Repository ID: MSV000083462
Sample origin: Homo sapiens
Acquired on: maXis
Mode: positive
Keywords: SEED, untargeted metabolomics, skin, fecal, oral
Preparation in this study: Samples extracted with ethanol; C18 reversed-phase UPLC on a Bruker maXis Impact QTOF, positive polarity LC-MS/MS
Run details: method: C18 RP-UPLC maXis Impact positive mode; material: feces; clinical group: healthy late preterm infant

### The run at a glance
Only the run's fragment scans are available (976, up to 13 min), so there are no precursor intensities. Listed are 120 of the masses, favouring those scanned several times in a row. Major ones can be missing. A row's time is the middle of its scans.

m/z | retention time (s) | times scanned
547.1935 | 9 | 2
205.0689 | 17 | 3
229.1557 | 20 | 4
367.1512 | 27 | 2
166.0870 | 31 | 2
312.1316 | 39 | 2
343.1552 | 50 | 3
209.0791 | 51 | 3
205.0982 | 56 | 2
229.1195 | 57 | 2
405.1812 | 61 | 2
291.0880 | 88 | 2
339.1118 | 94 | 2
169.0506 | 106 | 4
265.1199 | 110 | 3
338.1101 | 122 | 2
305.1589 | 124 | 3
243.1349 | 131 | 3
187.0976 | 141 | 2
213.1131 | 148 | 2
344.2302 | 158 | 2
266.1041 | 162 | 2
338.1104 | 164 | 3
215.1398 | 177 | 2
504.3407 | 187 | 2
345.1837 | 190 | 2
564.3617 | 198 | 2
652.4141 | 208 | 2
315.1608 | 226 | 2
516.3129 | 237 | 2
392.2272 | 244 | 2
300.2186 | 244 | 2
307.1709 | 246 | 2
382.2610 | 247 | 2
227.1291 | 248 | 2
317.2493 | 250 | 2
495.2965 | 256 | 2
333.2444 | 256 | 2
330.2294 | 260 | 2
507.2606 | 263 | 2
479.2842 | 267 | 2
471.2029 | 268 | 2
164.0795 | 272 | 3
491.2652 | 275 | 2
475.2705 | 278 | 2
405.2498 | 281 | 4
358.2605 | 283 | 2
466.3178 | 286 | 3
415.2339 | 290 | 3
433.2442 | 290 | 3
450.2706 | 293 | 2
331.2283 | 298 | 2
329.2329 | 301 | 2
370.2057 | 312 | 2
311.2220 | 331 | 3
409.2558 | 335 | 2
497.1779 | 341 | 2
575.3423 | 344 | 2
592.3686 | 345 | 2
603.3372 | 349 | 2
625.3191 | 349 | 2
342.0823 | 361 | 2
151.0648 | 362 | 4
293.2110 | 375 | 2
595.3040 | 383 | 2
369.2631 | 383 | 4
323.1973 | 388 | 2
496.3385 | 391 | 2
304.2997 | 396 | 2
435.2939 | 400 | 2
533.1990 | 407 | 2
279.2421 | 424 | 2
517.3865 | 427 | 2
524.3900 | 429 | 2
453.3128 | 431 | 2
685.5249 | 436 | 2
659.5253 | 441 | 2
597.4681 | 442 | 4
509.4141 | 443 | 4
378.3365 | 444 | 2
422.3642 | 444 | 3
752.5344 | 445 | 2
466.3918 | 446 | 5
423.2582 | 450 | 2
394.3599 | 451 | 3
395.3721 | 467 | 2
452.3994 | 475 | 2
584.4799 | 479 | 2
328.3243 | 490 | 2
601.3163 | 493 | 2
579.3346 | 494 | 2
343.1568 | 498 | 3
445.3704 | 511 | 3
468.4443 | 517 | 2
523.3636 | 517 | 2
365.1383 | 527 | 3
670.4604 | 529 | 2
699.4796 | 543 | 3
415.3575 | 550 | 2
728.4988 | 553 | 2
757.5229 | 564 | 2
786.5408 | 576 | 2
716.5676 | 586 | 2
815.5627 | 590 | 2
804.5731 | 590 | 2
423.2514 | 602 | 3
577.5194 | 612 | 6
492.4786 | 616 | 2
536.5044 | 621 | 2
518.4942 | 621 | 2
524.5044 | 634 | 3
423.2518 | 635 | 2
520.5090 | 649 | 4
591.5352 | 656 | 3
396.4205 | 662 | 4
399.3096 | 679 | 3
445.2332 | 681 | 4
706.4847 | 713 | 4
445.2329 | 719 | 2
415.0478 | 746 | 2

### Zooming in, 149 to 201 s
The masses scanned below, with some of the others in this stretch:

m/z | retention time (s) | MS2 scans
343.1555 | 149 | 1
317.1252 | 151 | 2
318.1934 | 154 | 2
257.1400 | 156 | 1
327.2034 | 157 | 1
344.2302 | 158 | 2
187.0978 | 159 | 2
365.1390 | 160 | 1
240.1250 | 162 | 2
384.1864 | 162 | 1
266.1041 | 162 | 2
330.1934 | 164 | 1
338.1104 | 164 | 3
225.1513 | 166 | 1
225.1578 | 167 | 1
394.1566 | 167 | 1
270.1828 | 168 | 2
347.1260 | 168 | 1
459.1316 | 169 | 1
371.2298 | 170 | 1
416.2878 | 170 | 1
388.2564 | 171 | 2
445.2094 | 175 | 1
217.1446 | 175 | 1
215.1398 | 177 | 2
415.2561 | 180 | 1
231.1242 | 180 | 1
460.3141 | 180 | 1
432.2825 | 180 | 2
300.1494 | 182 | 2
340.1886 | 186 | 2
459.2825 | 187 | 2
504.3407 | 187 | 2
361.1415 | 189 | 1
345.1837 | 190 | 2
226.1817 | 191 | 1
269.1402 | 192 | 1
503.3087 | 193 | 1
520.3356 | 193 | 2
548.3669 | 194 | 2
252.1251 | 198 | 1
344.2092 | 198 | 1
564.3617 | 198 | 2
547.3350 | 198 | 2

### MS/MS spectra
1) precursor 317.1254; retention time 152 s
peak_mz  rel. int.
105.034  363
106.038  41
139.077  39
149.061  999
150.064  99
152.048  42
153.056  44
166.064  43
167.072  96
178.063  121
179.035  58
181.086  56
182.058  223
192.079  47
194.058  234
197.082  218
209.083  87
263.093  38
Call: Likely formula C14H20O8 ([M+H]+, ion C14H21O8+). A better scan would help confirm this.
Fragment ions:
  m/z 105.034 C7H5O+
  m/z 149.061 C9H9O2+
  m/z 153.056 C8H9O3+
  m/z 167.072 C9H11O3+
  m/z 181.086 C10H13O3+
  m/z 197.082 C10H13O4+
  m/z 209.083 C11H13O4+

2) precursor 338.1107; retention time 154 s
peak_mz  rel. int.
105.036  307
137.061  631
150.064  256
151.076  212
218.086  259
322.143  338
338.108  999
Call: [M+Na]+ of C18H18O5; best candidate, uncertain: Diethylene glycol dibenzoate, O=C(OCCOCCOC(=O)c1ccccc1)c1ccccc1. What was isolated is the M+1 isotope of that ion.

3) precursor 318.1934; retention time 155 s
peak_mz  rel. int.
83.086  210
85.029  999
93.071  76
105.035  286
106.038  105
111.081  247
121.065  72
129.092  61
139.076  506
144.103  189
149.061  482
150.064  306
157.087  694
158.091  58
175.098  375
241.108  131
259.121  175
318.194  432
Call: Level 3: CAR 8:1;O2 | C15H27NO6 | [M+H]+.
Fragment ions:
  m/z 83.086 C6H11+
  m/z 85.029 C4H5O2+
  m/z 93.071 C7H9+
  m/z 105.035 C7H5O+
  m/z 111.081 C7H11O+
  m/z 121.065 C8H9O+
  m/z 129.092 C7H13O2+
  m/z 139.076 C8H11O2+
  m/z 144.103 C7H14NO2+
  m/z 149.061 C9H9O2+
  m/z 157.087 C8H13O3+
  m/z 175.098 C8H15O4+
  m/z 241.108 C12H17O5+
  m/z 259.121 C12H19O6+ (loss of C3H9N)
  m/z 318.194 C15H28NO6+ precursor

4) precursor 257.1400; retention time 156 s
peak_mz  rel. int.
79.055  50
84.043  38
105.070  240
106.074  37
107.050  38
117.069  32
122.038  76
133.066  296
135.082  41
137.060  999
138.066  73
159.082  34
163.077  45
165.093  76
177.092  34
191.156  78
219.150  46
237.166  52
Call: Likely formula C13H20O5 ([M+H]+, ion C13H21O5+).
Fragment ions:
  m/z 79.055 C6H7+
  m/z 105.070 C8H9+
  m/z 133.066 C9H9O+
  m/z 135.082 C9H11O+
  m/z 137.060 C8H9O2+
  m/z 163.077 C10H11O2+
Ranked candidates for C13H20O5 [M+H]+:
  2-[4-(3-Hydroxypropyl)-2-methoxyphenoxy]-1,3-propanediol, COc1cc(CCCO)ccc1OC(CO)CO (0.50)
  other (0.50)

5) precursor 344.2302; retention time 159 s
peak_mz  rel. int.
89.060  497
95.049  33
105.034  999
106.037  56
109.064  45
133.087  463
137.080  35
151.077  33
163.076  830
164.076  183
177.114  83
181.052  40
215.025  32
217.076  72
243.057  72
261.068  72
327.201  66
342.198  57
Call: [M+NH4]+ of C14H30O8, probably heptaethylene glycol, OCCOCCOCCOCCOCCOCCOCCO. Class: Organooxygen compounds.
Fragment ions:
  m/z 89.060 C4H9O2+ (piece *CCOCCO)
  m/z 105.034 C7H5O+
  m/z 109.064 C7H9O+
  m/z 133.087 C6H13O3+ (piece *CCOCCOCCO)
  m/z 163.076 C10H11O2+
  m/z 177.114 C8H17O4+ (piece *CCOCCOCCOCCO)
  m/z 327.201 C14H31O8+ (loss of NH3)
Ranked candidates for C14H30O8 [M+NH4]+:
  heptaethylene glycol, OCCOCCOCCOCCOCCOCCOCCO (0.87)
  other (0.13)

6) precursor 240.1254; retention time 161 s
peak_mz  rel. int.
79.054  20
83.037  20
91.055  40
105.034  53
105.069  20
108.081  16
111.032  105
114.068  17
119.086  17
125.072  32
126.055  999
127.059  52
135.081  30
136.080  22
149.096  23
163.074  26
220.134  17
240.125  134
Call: Likely formula C12H17NO4 ([M+H]+, ion C12H18NO4+).
Fragment ions:
  m/z 91.055 C7H7+
  m/z 105.034 C7H5O+
  m/z 126.055 C6H8NO2+
  m/z 240.125 C12H18NO4+ precursor

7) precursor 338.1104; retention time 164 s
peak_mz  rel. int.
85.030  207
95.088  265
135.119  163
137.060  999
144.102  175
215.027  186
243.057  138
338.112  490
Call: [M+Na]+ of C18H18O5; best candidate, uncertain: Diethylene glycol dibenzoate, O=C(OCCOCCOC(=O)c1ccccc1)c1ccccc1. What was isolated is the M+1 isotope of that ion.

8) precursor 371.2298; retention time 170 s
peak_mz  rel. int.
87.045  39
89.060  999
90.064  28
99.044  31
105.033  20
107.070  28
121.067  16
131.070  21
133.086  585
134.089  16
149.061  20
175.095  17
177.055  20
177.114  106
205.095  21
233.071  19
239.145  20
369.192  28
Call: [M+H]+ of C16H34O9: Octaethylene glycol, OCCOCCOCCOCCOCCOCCOCCOCCO. Class: Organooxygen compounds.
Fragment ions:
  m/z 89.060 C4H9O2+ (piece *CCOCCO)
  m/z 133.086 C6H13O3+ (piece *CCOCCOCCO)
  m/z 177.114 C8H17O4+ (piece *CCOCCOCCOCCO)
Ranked candidates for C16H34O9 [M+H]+:
  Octaethylene glycol, OCCOCCOCCOCCOCCOCCOCCOCCO (0.91)
  other (0.09)

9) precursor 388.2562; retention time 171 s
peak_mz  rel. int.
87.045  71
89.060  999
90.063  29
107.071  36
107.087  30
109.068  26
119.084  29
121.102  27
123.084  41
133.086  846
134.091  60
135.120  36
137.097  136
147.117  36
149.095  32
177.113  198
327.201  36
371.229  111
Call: Appears at about the same time as scan 8, and the two masses fit one molecule, C16H34O9, as [M+H]+ there and [M+NH4]+ here. [M+NH4]+ of C16H34O9, probably Octaethylene glycol, OCCOCCOCCOCCOCCOCCOCCOCCO.
Fragment ions:
  m/z 87.045 C4H7O2+
  m/z 89.060 C4H9O2+ (piece *CCOCCO)
  m/z 133.086 C6H13O3+ (piece *CCOCCOCCO)
  m/z 137.097 C9H13O+
  m/z 177.113 C8H17O4+ (piece *CCOCCOCCOCCO)
  m/z 371.229 C16H35O9+ (loss of NH3)
Ranked candidates for C16H34O9 [M+NH4]+:
  Octaethylene glycol, OCCOCCOCCOCCOCCOCCOCCOCCO (0.86)
  other (0.14)

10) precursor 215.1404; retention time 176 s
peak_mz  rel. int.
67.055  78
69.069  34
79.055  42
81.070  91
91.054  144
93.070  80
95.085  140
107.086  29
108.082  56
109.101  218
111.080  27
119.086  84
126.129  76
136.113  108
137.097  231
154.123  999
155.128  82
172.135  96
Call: Tentative composition C10H19N2O3+.
Fragment ions:
  m/z 67.055 C5H7+
  m/z 79.055 C6H7+
  m/z 81.070 C6H9+
  m/z 91.054 C7H7+
  m/z 93.070 C7H9+
  m/z 95.085 C7H11+
  m/z 108.082 C7H10N+
  m/z 109.101 C8H13+
  m/z 119.086 C9H11+
  m/z 126.129 C8H16N+ (loss of C2H3NO3)
  m/z 136.113 C9H14N+ (loss of CH5NO3)
  m/z 137.097 C9H13O+ (loss of CH6N2O2)
  m/z 154.123 C9H16NO+ (loss of CH3NO2)
  m/z 172.135 C9H18NO2+ (loss of HNCO)
Ranked candidates for C10H18N2O3 [M+H]+:
  2-[1-[(carbamoylamino)methyl]cyclohexyl]acetic acid, NC(=O)NCC1(CC(=O)O)CCCCC1 (0.23)
  other (0.77)

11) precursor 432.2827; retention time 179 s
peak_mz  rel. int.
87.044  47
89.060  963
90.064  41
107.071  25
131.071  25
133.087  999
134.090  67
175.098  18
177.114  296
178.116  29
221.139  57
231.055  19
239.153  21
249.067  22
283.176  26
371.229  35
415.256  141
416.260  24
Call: [M+NH4]+ of C18H38O10, probably Nonaethylene glycol, OCCOCCOCCOCCOCCOCCOCCOCCOCCO.
Fragment ions:
  m/z 87.044 C4H7O2+
  m/z 89.060 C4H9O2+ (piece *CCOCCO)
  m/z 133.087 C6H13O3+ (piece *CCOCCOCCO)
  m/z 177.114 C8H17O4+ (piece *CCOCCOCCOCCO)
  m/z 221.139 C10H21O5+ (piece *CCOCCOCCOCCOCCO)
  m/z 415.256 C18H39O10+ (loss of NH3)
Ranked candidates for C18H38O10 [M+NH4]+:
  Nonaethylene glycol, OCCOCCOCCOCCOCCOCCOCCOCCOCCO (0.88)
  other (0.12)

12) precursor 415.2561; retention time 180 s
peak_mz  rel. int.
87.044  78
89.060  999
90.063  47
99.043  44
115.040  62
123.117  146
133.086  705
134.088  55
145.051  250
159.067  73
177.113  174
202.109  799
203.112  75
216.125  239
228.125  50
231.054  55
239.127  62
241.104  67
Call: Comes out with scan 11, and the two masses fit one molecule, C18H38O10, as [M+NH4]+ there and [M+H]+ here. [M+H]+ of C18H38O10, probably Nonaethylene glycol, OCCOCCOCCOCCOCCOCCOCCOCCOCCO. Class: Organooxygen compounds.
Fragment ions:
  m/z 87.044 C4H7O2+
  m/z 89.060 C4H9O2+ (piece *CCOCCO)
  m/z 99.043 C5H7O2+
  m/z 115.040 C5H7O3+
  m/z 123.117 C9H15+
  m/z 133.086 C6H13O3+ (piece *CCOCCOCCO)
  m/z 145.051 C6H9O4+
  m/z 159.067 C7H11O4+
  m/z 177.113 C8H17O4+ (piece *CCOCCOCCOCCO)
Ranked candidates for C18H38O10 [M+H]+:
  Nonaethylene glycol, OCCOCCOCCOCCOCCOCCOCCOCCOCCO (0.78)
  other (0.22)

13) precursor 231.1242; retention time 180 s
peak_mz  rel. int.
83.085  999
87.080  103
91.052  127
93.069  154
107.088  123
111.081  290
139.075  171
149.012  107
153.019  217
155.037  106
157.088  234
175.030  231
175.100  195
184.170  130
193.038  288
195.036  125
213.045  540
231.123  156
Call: Tentative composition C11H19O5+. This ion alone may not settle the call.

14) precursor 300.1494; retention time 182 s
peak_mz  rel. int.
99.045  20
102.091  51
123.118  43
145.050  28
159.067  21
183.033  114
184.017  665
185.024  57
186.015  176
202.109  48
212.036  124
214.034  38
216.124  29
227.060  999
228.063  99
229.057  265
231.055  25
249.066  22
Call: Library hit: Metoclopramide; C14H22ClN3O2; [M+H]+; CCN(CC)CCNC(=O)c1cc(Cl)c(N)cc1OC.
Fragment ions:
  m/z 183.033 C8H8ClN2O+
  m/z 184.017 C8H7ClNO2+ (piece *C(=O)c1cc(Cl)c(N)cc1OC)
  m/z 227.060 C10H12ClN2O2+ (piece *CCNC(=O)c1cc(Cl)c(N)cc1OC)

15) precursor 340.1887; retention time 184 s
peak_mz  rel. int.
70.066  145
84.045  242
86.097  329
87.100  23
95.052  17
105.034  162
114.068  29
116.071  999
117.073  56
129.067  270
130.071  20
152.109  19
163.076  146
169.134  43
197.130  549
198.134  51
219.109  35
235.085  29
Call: Likely formula C16H25N3O5 ([M+H]+, ion C16H26N3O5+).
Fragment ions:
  m/z 70.066 C4H8N+
  m/z 84.045 C4H6NO+
  m/z 86.097 C5H12N+
  m/z 105.034 C7H5O+
  m/z 116.071 C5H10NO2+
  m/z 129.067 C5H9N2O2+
  m/z 163.076 C10H11O2+
  m/z 169.134 C9H17N2O+
  m/z 197.130 C10H17N2O2+
Ranked candidates for C16H25N3O5 [M+H]+:
  CCC(C)C(NC(=O)C1CCC(=O)N1)C(=O)N1CCCC1C(=O)O (0.33)
  CC(C)CC(NC(=O)C1CCC(=O)N1)C(=O)N1CCCC1C(=O)O (0.09)
  other (0.58)

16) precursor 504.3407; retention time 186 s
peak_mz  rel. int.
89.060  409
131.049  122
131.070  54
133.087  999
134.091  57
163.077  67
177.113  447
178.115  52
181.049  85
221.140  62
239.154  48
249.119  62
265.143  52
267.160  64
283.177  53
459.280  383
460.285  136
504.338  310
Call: Tentative composition C22H50NO11+.
Fragment ions:
  m/z 89.060 C4H9O2+
  m/z 131.049 C9H7O+
  m/z 131.070 C6H11O3+
  m/z 133.087 C6H13O3+
  m/z 163.077 C10H11O2+
  m/z 177.113 C8H17O4+
  m/z 181.049 C9H9O4+
  m/z 221.140 C10H21O5+
  m/z 265.143 C15H21O4+
  m/z 267.160 C15H23O4+
  m/z 283.177 C12H27O7+
  m/z 459.280 C20H43O11+ (loss of C2H7N)
  m/z 504.338 C22H50NO11+ precursor

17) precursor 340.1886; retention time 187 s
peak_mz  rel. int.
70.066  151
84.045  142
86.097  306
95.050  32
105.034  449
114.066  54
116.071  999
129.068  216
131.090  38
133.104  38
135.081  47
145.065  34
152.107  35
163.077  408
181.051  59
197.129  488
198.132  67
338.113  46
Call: Likely formula C16H25N3O5 ([M+H]+, ion C16H26N3O5+).
Fragment ions:
  m/z 70.066 C4H8N+
  m/z 84.045 C4H6NO+
  m/z 86.097 C5H12N+
  m/z 105.034 C7H5O+
  m/z 114.066 C4H8N3O+
  m/z 116.071 C5H10NO2+
  m/z 135.081 C9H11O+
  m/z 163.077 C10H11O2+
  m/z 181.051 C9H9O4+
  m/z 197.129 C10H17N2O2+
Ranked candidates for C16H25N3O5 [M+H]+:
  CCC(C)C(NC(=O)C1CCC(=O)N1)C(=O)N1CCCC1C(=O)O (0.33)
  CC(C)CC(NC(=O)C1CCC(=O)N1)C(=O)N1CCCC1C(=O)O (0.09)
  other (0.58)

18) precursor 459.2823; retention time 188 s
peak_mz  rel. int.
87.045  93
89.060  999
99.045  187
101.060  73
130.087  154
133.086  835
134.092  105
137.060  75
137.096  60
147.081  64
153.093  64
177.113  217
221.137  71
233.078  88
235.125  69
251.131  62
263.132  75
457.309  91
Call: [M+H]+ of C20H42O11, probably decaethylene glycol, OCCOCCOCCOCCOCCOCCOCCOCCOCCOCCO.
Fragment ions:
  m/z 87.045 C4H7O2+
  m/z 89.060 C4H9O2+ (piece *CCOCCO)
  m/z 99.045 C5H7O2+
  m/z 101.060 C5H9O2+
  m/z 133.086 C6H13O3+ (piece *CCOCCOCCO)
  m/z 137.060 C8H9O2+
  m/z 137.096 C9H13O+
  m/z 147.081 C10H11O+
  m/z 153.093 C9H13O2+
  m/z 177.113 C8H17O4+ (piece *CCOCCOCCOCCO)
  m/z 221.137 C10H21O5+ (piece *CCOCCOCCOCCOCCO)
  m/z 251.131 C14H19O4+
Ranked candidates for C20H42O11 [M+H]+:
  decaethylene glycol, OCCOCCOCCOCCOCCOCCOCCOCCOCCOCCO (0.87)
  other (0.13)

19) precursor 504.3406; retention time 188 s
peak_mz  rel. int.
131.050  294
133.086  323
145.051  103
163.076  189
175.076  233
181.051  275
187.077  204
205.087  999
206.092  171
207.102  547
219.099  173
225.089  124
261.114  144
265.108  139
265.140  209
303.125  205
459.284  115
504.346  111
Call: [M+NH4]+ of C22H46O11; best candidate, uncertain: CCOCCOCCOCCOCCOCCOCCOCCOCCOCCOCCO. Class: Organooxygen compounds. A better scan would help confirm this.
Fragment ions:
  m/z 131.050 C9H7O+
  m/z 133.086 C6H13O3+
  m/z 145.051 C6H9O4+
  m/z 163.076 C10H11O2+
  m/z 175.076 C11H11O2+
  m/z 181.051 C9H9O4+
  m/z 187.077 C12H11O2+
  m/z 205.087 C12H13O3+
  m/z 207.102 C12H15O3+
  m/z 261.114 C15H17O4+
  m/z 265.108 C14H17O5+
  m/z 459.284 C20H43O11+ (loss of C2H7N)
Ranked candidates for C22H46O11 [M+NH4]+:
  CCOCCOCCOCCOCCOCCOCCOCCOCCOCCOCCO (0.56)
  OCCOCCOCCOCCOCCCCOCCOCCOCCOCCOCCO (0.03)
  other (0.41)

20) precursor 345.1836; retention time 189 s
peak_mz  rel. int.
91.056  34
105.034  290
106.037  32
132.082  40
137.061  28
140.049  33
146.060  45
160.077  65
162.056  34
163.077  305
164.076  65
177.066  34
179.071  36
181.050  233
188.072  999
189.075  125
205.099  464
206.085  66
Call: Tentative composition C19H25N2O4+.
Fragment ions:
  m/z 105.034 C7H5O+
  m/z 132.082 C9H10N+
  m/z 146.060 C9H8NO+
  m/z 160.077 C10H10NO+
  m/z 163.077 C10H11O2+
  m/z 181.050 C9H9O4+
  m/z 188.072 C11H10NO2+
  m/z 205.099 C11H13N2O2+
Ranked candidates for C19H24N2O4 [M+H]+:
  CC(CC(O)c1ccccc1)NCC(O)c1ccc(O)c(C(N)=O)c1 (in silico) (0.14)
  other (0.86)

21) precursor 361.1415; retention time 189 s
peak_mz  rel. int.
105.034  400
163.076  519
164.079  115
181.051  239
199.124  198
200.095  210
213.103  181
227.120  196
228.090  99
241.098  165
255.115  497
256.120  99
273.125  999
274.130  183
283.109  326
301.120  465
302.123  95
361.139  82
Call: Tentative composition C18H21N2O6+.
Fragment ions:
  m/z 105.034 C7H5O+
  m/z 163.076 C10H11O2+
  m/z 181.051 C9H9O4+
  m/z 199.124 C13H15N2+
  m/z 213.103 C13H13N2O+
  m/z 227.120 C14H15N2O+
  m/z 241.098 C14H13N2O2+
  m/z 255.115 C15H15N2O2+
  m/z 273.125 C15H17N2O3+ (loss of C3H4O3)
  m/z 283.109 C16H15N2O3+ (loss of C2H6O3)
  m/z 301.120 C16H17N2O4+ (loss of C2H4O2)
  m/z 361.139 C18H21N2O6+ precursor
Ranked candidates for C18H20N2O6 [M+H]+:
  Cc1c(C=O)[nH]c(-c2[nH]c(C=O)c(C)c2CCC(=O)O)c1CCC(=O)O (in silico) (0.11)
  other (0.89)

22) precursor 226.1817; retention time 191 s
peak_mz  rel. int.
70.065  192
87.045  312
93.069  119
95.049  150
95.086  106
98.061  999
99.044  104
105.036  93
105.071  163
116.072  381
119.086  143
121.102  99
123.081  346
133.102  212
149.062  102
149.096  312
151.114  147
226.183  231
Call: Likely formula C13H23NO2 ([M+H]+, ion C13H24NO2+).
Fragment ions:
  m/z 70.065 C4H8N+
  m/z 87.045 C4H7O2+
  m/z 93.069 C7H9+
  m/z 95.049 C6H7O+
  m/z 95.086 C7H11+
  m/z 98.061 C5H8NO+
  m/z 99.044 C5H7O2+
  m/z 105.071 C8H9+
  m/z 116.072 C5H10NO2+
  m/z 119.086 C9H11+
  m/z 121.102 C9H13+
  m/z 123.081 C8H11O+
  m/z 133.102 C10H13+
  m/z 149.096 C10H13O+
  m/z 226.183 C13H24NO2+ precursor
Ranked candidates for C13H23NO2 [M+H]+:
  CC(C)(C)C1=CCN(CCCC(=O)O)CC1 (in silico) (0.11)
  other (0.89)

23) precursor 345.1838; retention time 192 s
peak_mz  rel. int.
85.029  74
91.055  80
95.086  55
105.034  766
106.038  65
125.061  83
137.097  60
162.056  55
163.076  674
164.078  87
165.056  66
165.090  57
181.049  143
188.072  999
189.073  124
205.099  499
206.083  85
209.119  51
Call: Tentative composition C19H25N2O4+.
Fragment ions:
  m/z 85.029 C4H5O2+
  m/z 91.055 C7H7+
  m/z 95.086 C7H11+
  m/z 105.034 C7H5O+
  m/z 125.061 C7H9O2+
  m/z 137.097 C9H13O+
  m/z 162.056 C9H8NO2+
  m/z 163.076 C10H11O2+
  m/z 165.056 C9H9O3+
  m/z 165.090 C10H13O2+
  m/z 181.049 C9H9O4+
  m/z 188.072 C11H10NO2+
  m/z 205.099 C11H13N2O2+
  m/z 206.083 C11H12NO3+
  m/z 209.119 C12H17O3+
Ranked candidates for C19H24N2O4 [M+H]+:
  CC(CC(O)c1ccccc1)NCC(O)c1ccc(O)c(C(N)=O)c1 (in silico) (0.14)
  other (0.86)

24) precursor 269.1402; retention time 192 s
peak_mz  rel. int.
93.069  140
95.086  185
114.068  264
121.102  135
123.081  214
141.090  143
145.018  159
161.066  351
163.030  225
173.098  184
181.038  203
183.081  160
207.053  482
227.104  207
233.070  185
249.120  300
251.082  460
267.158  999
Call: Likely formula C14H20O5 ([M+H]+, ion C14H21O5+). Some main peaks are unassigned, so the spectrum may be mixed.

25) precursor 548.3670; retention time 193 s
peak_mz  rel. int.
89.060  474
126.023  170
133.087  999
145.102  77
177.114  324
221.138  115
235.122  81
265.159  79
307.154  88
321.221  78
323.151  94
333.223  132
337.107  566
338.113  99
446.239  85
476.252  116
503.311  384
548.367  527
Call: Likely formula C24H50O12 ([M+NH4]+, ion C24H54NO12+). Class: Organooxygen compounds. A better scan would help confirm this.
Fragment ions:
  m/z 89.060 C4H9O2+
  m/z 133.087 C6H13O3+
  m/z 145.102 C11H13+
  m/z 177.114 C8H17O4+
  m/z 221.138 C10H21O5+
  m/z 265.159 C19H21O+
  m/z 503.311 C22H47O12+ (loss of C2H7N)
  m/z 548.367 C24H54NO12+ precursor
Ranked candidates for C24H50O12 [M+NH4]+:
  CCOCCOCCOCCOCCOCCOCCOCCOCCOCCOCCOCCO (in silico) (0.10)
  other (0.90)

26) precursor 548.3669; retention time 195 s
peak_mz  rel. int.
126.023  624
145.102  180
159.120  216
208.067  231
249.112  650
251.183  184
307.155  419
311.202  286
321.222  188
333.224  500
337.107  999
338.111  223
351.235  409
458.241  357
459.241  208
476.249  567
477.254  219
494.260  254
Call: Tentative composition C24H54NO12+. A better scan would help confirm this.

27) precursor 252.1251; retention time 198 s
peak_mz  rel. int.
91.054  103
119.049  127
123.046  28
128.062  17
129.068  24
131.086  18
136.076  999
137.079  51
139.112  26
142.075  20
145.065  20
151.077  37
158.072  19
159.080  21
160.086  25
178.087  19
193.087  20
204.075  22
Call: [M+H]+ of C13H17NO4, probably CCOC(=O)C(Cc1ccc(O)cc1)NC(C)=O. Class: Carboxylic acids and derivatives.
Fragment ions:
  m/z 91.054 C7H7+ benzyl/tropylium
  m/z 119.049 C8H7O+
  m/z 136.076 C8H10NO+ tyrosine immonium
Ranked candidates for C13H17NO4 [M+H]+:
  CCOC(=O)C(Cc1ccc(O)cc1)NC(C)=O (0.89)
  other (0.11)

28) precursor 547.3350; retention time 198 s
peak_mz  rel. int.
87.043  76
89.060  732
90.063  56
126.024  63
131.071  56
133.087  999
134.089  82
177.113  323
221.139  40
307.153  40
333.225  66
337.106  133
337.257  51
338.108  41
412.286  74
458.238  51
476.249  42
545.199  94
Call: [M+H]+ of C24H50O13, probably dodecaethylene glycol, OCCOCCOCCOCCOCCOCCOCCOCCOCCOCCOCCOCCO. Class: Organooxygen compounds.
Fragment ions:
  m/z 87.043 C4H7O2+
  m/z 89.060 C4H9O2+ (piece *CCOCCO)
  m/z 131.071 C6H11O3+
  m/z 133.087 C6H13O3+ (piece *CCOCCOCCO)
  m/z 177.113 C8H17O4+ (piece *CCOCCOCCOCCO)
  m/z 337.257 C17H37O6+
Ranked candidates for C24H50O13 [M+H]+:
  dodecaethylene glycol, OCCOCCOCCOCCOCCOCCOCCOCCOCCOCCOCCOCCO (0.75)
  other (0.25)

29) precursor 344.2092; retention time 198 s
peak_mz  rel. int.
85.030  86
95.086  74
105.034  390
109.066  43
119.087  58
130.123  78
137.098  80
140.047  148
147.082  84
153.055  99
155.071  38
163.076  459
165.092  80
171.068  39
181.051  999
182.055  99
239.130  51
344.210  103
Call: Tentative composition C17H30NO6+.
Fragment ions:
  m/z 85.030 C4H5O2+
  m/z 95.086 C7H11+
  m/z 105.034 C7H5O+
  m/z 109.066 C7H9O+
  m/z 119.087 C9H11+
  m/z 130.123 C7H16NO+
  m/z 137.098 C9H13O+
  m/z 147.082 C10H11O+
  m/z 153.055 C8H9O3+
  m/z 163.076 C10H11O2+
  m/z 165.092 C10H13O2+
  m/z 181.051 C9H9O4+
  m/z 239.130 C13H19O4+
  m/z 344.210 C17H30NO6+ precursor

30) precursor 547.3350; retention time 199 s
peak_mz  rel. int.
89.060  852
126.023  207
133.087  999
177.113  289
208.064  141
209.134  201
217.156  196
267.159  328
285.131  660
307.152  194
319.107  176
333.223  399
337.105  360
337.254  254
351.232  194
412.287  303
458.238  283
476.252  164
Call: [M+H]+ of C24H50O13, probably dodecaethylene glycol, OCCOCCOCCOCCOCCOCCOCCOCCOCCOCCOCCOCCO. Class: Organooxygen compounds.
Fragment ions:
  m/z 89.060 C4H9O2+ (piece *CCOCCO)
  m/z 133.087 C6H13O3+ (piece *CCOCCOCCO)
  m/z 177.113 C8H17O4+ (piece *CCOCCOCCOCCO)
  m/z 209.134 C16H17+
  m/z 267.159 C15H23O4+
  m/z 285.131 C14H21O6+
Ranked candidates for C24H50O13 [M+H]+:
  dodecaethylene glycol, OCCOCCOCCOCCOCCOCCOCCOCCOCCOCCOCCOCCO (0.83)
  other (0.17)

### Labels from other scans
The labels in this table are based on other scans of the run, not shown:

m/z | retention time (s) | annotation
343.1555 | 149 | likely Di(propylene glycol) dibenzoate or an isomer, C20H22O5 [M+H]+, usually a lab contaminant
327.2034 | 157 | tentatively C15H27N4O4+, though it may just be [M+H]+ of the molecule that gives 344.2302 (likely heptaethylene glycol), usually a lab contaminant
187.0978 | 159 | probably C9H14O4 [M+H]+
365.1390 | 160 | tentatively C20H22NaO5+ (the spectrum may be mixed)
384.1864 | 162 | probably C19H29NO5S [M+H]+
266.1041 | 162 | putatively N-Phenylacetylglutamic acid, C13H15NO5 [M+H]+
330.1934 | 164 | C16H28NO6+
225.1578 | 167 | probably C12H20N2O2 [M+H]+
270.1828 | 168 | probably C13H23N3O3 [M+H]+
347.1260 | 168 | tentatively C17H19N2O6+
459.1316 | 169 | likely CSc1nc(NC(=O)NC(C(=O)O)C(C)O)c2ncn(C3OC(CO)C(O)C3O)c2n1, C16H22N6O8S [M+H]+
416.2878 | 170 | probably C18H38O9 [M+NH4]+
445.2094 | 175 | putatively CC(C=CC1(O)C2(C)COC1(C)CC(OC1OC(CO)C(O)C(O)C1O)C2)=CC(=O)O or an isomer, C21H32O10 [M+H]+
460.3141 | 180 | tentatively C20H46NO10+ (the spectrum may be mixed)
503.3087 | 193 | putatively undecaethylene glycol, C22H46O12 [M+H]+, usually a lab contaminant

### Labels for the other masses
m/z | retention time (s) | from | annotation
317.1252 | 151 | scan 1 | probably C14H20O8 [M+H]+
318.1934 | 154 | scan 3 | CAR 8:1;O2, C15H27NO6 [M+H]+
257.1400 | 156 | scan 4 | probably C13H20O5 [M+H]+
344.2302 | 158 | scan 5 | likely heptaethylene glycol, C14H30O8 [M+NH4]+, usually a lab contaminant
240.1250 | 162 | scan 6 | probably C12H17NO4 [M+H]+
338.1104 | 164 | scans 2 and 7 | perhaps an isotope peak of C18H18NaO5+
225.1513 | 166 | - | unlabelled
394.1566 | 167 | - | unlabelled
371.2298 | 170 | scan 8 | Octaethylene glycol, C16H34O9 [M+H]+, usually a lab contaminant
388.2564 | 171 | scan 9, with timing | probably [M+NH4]+ of the molecule that gives 371.2298 (Octaethylene glycol), usually a lab contaminant
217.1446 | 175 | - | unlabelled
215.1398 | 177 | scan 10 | tentatively C10H19N2O3+
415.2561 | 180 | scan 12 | likely Nonaethylene glycol, C18H38O10 [M+H]+, usually a lab contaminant
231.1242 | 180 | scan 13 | tentatively C11H19O5+
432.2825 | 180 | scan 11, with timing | probably [M+NH4]+ of the molecule that gives 415.2561 (likely Nonaethylene glycol), usually a lab contaminant
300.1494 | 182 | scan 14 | putatively Metoclopramide, C14H22ClN3O2 [M+H]+
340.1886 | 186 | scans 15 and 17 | probably C16H25N3O5 [M+H]+
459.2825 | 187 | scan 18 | likely decaethylene glycol, C20H42O11 [M+H]+, usually a lab contaminant
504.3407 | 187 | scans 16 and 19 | tentatively CCOCCOCCOCCOCCOCCOCCOCCOCCOCCOCCO, C22H46O11 [M+NH4]+, usually a lab contaminant
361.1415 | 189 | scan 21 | tentatively C18H21N2O6+
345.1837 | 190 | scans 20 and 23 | tentatively C19H25N2O4+
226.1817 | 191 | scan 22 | probably C13H23NO2 [M+H]+
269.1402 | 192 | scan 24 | probably C14H20O5 [M+H]+ (the spectrum may be mixed)
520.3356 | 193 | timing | probably [M+NH4]+ of the molecule that gives 503.3087 (putatively undecaethylene glycol), usually a lab contaminant
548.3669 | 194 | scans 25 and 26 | probably C24H50O12 [M+NH4]+
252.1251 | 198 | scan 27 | likely CCOC(=O)C(Cc1ccc(O)cc1)NC(C)=O, C13H17NO4 [M+H]+
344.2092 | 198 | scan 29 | tentatively C17H30NO6+
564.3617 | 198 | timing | probably [M+NH4]+ of the molecule that gives 547.3350 (likely dodecaethylene glycol), usually a lab contaminant
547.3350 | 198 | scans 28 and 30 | likely dodecaethylene glycol, C24H50O13 [M+H]+, usually a lab contaminant

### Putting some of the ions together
- At 170 s, 2 masses probably come from one molecule, Octaethylene glycol (C16H34O9), usually a lab contaminant: 371.2298 [M+H]+ and 388.2564 [M+NH4]+.
- At 180 s, 2 masses probably come from one molecule, likely Nonaethylene glycol (C18H38O10), usually a lab contaminant: 415.2561 [M+H]+ and 432.2825 [M+NH4]+.
- At 193 s, 2 masses probably come from one molecule, putatively undecaethylene glycol (C22H46O12), usually a lab contaminant: 503.3087 [M+H]+ and 520.3356 [M+NH4]+.
- At 198 s, 2 masses probably come from one molecule, likely dodecaethylene glycol (C24H50O13), usually a lab contaminant: 547.3350 [M+H]+ and 564.3617 [M+NH4]+.